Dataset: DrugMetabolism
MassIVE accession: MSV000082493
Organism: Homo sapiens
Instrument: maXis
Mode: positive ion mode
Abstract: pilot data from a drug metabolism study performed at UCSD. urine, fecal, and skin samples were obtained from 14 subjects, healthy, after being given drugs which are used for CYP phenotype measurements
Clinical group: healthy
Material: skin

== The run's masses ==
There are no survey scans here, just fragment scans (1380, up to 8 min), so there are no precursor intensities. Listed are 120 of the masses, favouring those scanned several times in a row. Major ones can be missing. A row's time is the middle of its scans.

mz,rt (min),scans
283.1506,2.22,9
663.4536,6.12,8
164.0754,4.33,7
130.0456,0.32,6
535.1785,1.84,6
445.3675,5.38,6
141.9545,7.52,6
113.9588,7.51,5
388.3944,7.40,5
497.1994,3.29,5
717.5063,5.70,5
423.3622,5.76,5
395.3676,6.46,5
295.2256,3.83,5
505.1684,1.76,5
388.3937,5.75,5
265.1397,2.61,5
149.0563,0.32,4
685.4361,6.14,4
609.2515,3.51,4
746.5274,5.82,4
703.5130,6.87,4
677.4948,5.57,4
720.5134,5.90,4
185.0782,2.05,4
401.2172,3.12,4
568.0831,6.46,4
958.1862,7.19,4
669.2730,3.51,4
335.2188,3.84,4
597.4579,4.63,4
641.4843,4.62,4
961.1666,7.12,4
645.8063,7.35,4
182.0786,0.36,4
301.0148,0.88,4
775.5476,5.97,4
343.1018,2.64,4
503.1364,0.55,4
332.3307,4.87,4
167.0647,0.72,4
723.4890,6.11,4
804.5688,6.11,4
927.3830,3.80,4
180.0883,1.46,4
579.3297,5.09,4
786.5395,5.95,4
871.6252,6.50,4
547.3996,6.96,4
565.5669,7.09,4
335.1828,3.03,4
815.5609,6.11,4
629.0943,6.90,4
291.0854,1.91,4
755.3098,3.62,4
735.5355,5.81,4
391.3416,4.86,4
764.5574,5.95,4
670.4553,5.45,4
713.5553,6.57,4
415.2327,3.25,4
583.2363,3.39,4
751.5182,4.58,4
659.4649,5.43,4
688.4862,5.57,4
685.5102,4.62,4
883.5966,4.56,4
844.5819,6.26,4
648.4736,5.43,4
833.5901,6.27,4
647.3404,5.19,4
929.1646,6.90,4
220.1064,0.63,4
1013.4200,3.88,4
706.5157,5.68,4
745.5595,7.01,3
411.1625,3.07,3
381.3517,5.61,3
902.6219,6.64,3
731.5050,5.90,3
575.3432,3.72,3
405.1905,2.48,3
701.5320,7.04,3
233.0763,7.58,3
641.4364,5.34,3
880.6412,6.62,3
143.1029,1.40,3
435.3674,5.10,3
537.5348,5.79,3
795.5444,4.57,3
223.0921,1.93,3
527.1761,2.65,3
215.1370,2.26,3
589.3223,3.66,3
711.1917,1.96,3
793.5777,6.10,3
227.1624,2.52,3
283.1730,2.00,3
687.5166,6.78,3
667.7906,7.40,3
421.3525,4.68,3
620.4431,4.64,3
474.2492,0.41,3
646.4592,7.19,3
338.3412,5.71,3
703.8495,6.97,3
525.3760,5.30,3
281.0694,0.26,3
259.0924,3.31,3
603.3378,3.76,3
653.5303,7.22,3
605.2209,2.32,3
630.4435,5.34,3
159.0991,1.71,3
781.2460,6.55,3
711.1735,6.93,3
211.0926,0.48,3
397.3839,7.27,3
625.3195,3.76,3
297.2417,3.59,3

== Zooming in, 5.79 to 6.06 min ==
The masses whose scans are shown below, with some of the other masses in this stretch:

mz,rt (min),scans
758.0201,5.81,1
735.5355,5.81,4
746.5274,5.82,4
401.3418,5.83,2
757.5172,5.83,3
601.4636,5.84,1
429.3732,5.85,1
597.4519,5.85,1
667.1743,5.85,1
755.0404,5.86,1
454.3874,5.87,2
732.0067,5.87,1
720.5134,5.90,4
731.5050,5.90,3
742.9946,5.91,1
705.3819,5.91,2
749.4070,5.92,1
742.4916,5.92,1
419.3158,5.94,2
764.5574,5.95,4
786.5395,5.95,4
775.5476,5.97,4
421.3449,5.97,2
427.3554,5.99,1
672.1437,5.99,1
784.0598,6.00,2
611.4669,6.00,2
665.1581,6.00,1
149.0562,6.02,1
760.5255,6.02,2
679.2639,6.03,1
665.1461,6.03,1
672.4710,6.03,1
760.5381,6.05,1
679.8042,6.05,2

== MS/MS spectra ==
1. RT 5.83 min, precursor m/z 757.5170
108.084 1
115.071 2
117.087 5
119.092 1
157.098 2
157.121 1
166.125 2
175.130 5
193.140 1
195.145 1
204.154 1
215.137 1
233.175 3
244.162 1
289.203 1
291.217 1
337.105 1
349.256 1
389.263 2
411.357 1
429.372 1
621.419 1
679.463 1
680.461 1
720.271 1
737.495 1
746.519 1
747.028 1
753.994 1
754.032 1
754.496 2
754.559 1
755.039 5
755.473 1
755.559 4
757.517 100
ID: Best ion formula, uncertain: C43H75NaO7P+. This ion alone may not settle the call.

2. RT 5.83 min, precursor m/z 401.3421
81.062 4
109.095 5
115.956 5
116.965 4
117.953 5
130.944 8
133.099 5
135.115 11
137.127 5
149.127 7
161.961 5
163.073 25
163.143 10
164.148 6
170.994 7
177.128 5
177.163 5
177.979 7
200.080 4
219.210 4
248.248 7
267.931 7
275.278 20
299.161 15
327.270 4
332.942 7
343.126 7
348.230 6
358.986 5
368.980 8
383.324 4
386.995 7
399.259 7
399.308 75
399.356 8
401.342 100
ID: Best ion formula, uncertain: C27H45O2+. This scan alone may not settle the call.

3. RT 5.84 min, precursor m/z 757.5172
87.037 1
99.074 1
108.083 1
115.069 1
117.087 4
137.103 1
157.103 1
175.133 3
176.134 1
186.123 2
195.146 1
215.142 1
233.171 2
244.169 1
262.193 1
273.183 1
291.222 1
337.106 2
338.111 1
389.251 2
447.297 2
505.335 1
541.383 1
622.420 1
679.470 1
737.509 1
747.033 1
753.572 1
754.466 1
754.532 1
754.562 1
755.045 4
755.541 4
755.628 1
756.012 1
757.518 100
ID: Precursor loses HF to 737.509, C6H6 to 679.470.

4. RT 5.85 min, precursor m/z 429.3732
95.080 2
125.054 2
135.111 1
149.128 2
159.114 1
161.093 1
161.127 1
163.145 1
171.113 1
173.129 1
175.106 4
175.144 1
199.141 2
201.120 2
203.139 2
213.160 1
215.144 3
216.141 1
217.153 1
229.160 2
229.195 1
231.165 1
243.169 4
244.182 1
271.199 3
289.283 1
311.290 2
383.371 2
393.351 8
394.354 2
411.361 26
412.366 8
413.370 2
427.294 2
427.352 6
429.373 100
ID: Ion formula C29H49O2+; adduct and structure open. Estimated probability 0.94.
Assigned peaks: 429.373: precursor; 411.361: C29H47O+ (H2O lost); 393.351: C29H45+ (2 H2O lost); 311.290: C20H39O2+ (C9H10 lost); 229.195: C17H25+; 229.160: C16H21O+; 215.144: C15H19O+

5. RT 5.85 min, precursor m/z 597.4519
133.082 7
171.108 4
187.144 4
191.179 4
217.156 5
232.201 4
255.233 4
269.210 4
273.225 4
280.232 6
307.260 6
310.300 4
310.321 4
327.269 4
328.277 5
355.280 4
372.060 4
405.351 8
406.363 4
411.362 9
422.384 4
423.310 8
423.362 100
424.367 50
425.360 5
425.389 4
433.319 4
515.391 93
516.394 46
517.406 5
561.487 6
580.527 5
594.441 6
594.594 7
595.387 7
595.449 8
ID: Candidate ion formulas, none certain: C38H61O5+ 0.28.

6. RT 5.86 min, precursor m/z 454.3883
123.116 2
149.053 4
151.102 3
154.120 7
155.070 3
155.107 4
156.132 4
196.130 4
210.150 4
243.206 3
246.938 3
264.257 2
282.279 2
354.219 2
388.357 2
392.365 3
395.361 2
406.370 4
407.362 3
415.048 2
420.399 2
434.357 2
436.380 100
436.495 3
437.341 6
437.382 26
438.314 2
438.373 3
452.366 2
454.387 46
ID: Best ion formula, uncertain: C27H52NO4+. Estimated probability 0.81.
Assigned peaks: 454.387: precursor; 436.380: C27H50NO3+ (H2O lost); 196.130: C11H18NO2+; 155.107: C9H15O2+

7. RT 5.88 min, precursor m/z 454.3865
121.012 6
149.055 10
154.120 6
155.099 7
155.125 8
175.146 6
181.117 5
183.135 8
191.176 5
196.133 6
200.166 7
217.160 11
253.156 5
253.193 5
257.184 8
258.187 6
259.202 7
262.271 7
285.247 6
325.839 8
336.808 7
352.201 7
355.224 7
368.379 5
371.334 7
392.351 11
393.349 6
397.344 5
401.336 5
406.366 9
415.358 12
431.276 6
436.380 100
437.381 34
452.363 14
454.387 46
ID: Best ion formula, uncertain: C27H52NO4+. This scan alone may not settle the call. Estimated probability 0.80.
Assigned peaks: 454.387: precursor; 436.380: C27H50NO3+ (H2O lost); 406.366: C26H48NO2+ (CH4O2 lost); 401.336: C27H45O2+ (2 H2O + NH3 lost); 392.351: C25H46NO2+ (C2H6O2 lost); 217.160: C15H21O+; 200.166: C11H22NO2+; 196.133: C11H18NO2+; 175.146: C13H19+; 154.120: C9H16NO+

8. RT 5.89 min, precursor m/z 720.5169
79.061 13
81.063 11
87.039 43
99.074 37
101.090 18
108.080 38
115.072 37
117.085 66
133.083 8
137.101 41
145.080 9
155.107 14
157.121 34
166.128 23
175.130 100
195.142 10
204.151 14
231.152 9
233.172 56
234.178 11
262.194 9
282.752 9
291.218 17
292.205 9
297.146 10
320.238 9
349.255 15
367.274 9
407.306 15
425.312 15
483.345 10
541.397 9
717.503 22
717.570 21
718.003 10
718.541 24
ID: Small ions: 155.107 C9H15O2+.

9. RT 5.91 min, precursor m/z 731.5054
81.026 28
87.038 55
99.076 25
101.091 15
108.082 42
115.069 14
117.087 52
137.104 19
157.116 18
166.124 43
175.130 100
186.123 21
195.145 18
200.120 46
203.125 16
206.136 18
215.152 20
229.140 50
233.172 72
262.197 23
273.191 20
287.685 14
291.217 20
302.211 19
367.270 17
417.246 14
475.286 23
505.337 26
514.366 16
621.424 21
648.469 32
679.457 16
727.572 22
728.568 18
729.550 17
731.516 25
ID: Small ions: 166.124 C10H16NO+, 108.082 C7H10N+.

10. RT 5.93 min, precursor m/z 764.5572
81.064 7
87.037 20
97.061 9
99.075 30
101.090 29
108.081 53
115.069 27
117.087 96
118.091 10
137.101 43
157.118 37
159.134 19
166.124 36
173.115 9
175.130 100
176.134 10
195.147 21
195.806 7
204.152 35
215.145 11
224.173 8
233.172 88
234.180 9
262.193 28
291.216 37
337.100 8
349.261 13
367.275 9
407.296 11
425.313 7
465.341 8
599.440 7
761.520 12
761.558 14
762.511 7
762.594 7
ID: Best ion formula, uncertain: C42H80NNaO7P+. This ion alone may not settle the call. Some main peaks are unassigned, so the spectrum may be mixed.

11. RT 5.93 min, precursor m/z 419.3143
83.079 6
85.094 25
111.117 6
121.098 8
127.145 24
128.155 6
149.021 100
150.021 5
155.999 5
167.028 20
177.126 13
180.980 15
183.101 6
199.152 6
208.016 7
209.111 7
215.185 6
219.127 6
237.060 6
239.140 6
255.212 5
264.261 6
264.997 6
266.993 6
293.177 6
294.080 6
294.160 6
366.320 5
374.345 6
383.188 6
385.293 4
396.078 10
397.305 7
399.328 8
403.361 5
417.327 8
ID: Ion formula C26H43O4+; adduct and structure open. Some main peaks are unassigned, so the spectrum may be mixed.

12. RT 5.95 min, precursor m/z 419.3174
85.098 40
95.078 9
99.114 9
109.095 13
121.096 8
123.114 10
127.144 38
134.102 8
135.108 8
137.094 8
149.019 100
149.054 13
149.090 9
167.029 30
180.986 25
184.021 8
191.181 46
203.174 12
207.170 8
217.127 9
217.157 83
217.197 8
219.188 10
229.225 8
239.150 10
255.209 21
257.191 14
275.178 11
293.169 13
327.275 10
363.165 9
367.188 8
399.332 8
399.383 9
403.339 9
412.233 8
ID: Best ion formula, uncertain: C26H43O4+. This scan alone may not settle the call. Some main peaks are unassigned, so the spectrum may be mixed.

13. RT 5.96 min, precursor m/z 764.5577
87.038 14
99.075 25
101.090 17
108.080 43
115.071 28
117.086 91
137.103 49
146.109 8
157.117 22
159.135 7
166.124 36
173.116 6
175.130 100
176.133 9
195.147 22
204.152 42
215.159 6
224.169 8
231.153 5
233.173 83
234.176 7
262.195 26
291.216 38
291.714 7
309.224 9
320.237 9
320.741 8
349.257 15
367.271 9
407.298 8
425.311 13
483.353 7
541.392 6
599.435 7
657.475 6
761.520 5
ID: Best ion formula, uncertain: C42H80NNaO7P+. This ion alone may not settle the call.

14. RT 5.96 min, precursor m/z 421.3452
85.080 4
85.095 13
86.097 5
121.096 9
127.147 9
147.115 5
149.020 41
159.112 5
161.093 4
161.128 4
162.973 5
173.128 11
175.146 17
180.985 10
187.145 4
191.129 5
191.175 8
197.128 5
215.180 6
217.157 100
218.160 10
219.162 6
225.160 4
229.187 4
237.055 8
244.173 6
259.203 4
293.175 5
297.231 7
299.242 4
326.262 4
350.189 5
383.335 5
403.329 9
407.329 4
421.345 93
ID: Best ion formula, uncertain: C30H45O+. This scan alone may not settle the call. Estimated probability 0.71.
Assigned peaks: 421.345: precursor; 407.329: C29H43O+ (CH2 lost); 259.203: C18H27O+ (C12H18 lost); 225.160: C17H21+ (C13H24O lost); 217.157: C15H21O+; 215.180: C16H23+; 175.146: C13H19+; 147.115: C11H15+; 127.147: C9H19+

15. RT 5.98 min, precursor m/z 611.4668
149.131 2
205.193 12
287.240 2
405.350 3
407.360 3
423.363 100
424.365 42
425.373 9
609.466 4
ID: Ion C39H63O5+, likely [M+H]+ of C39H62O5; structure open. Estimated probability 0.87. Class: Prenol lipids.
Assigned peaks: 425.373: C30H49O+ (C9H14O4 lost); 423.363: C30H47O+ (C9H16O4 lost); 205.193: C15H25+

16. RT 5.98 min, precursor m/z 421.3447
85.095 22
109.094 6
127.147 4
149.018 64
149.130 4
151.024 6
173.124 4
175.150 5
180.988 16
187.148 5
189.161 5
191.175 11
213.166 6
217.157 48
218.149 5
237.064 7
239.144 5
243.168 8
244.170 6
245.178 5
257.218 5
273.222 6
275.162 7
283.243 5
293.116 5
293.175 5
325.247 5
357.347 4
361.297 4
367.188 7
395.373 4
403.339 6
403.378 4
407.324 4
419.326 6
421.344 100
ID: Best ion formula, uncertain: C30H45O+. This scan alone may not settle the call.

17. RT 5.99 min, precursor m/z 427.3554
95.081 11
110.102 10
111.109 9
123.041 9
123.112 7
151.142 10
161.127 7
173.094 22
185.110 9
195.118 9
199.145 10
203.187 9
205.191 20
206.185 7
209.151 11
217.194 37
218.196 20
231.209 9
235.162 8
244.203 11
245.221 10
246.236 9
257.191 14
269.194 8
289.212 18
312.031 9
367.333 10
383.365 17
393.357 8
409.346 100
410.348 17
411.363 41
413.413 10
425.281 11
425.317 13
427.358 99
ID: Best ion formula, uncertain: C29H47O2+. Estimated probability 0.82.
Assigned peaks: 427.358: precursor; 409.346: C29H45O+ (H2O lost); 383.365: C28H47+ (CO2 lost); 367.333: C27H43+ (C2H4O2 lost); 289.212: C19H29O2+ (C10H18 lost); 257.191: C18H25O+ (C11H22O lost); 231.209: C17H27+ (C12H20O2 lost); 217.194: C16H25+; 209.151: C13H21O2+; 195.118: C15H15+; 173.094: C12H13O+

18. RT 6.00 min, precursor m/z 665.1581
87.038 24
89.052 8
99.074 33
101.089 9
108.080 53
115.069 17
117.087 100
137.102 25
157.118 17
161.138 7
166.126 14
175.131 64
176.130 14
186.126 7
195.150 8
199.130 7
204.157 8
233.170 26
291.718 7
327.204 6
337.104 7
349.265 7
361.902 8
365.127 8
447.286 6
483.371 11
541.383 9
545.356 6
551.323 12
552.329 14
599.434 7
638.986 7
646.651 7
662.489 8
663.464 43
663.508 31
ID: Small ions: 161.138 C6H17N4O+.

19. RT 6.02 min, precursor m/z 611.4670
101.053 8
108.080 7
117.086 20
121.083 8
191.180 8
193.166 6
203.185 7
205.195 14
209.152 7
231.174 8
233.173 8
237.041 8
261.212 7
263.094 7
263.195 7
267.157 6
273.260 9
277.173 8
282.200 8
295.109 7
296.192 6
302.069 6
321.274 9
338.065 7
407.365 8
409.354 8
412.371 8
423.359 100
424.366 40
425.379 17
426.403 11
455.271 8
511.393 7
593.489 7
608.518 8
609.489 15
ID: Ion C39H63O5+, likely [M+H]+ of C39H62O5; structure open. Estimated probability 0.83. Class: Prenol lipids. This scan alone may not settle the call.
Assigned peaks: 511.393: C37H51O+; 425.379: C30H49O+ (C9H14O4 lost); 423.359: C30H47O+ (C9H16O4 lost); 407.365: C30H47+; 321.274: C21H37O2+; 267.157: C15H23O4+; 233.173: C12H25O4+; 231.174: C16H23O+; 209.152: C13H21O2+; 205.195: C15H25+; 191.180: C14H23+

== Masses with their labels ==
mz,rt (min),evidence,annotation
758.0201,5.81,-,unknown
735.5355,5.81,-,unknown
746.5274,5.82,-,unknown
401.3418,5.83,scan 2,tentatively C27H45O2+
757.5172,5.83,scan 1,tentatively C43H75NaO7P+
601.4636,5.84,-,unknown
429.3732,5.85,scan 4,C29H49O2+
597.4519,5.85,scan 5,unknown
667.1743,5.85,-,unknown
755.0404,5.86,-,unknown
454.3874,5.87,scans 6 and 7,tentatively C27H52NO4+
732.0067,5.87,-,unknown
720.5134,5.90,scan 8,unknown
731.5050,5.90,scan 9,unknown
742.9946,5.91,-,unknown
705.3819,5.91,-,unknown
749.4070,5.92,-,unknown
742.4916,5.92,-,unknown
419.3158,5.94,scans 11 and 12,probably C26H43O4+ (the spectrum may be mixed)
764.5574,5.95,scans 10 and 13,tentatively C42H80NNaO7P+ (the spectrum may be mixed)
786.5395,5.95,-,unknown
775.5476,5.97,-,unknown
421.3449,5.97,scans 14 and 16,tentatively C30H45O+
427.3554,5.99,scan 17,tentatively C29H47O2+
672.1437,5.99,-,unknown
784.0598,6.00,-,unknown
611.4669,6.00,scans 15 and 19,probably C39H62O5 [M+H]+
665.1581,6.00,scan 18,unknown
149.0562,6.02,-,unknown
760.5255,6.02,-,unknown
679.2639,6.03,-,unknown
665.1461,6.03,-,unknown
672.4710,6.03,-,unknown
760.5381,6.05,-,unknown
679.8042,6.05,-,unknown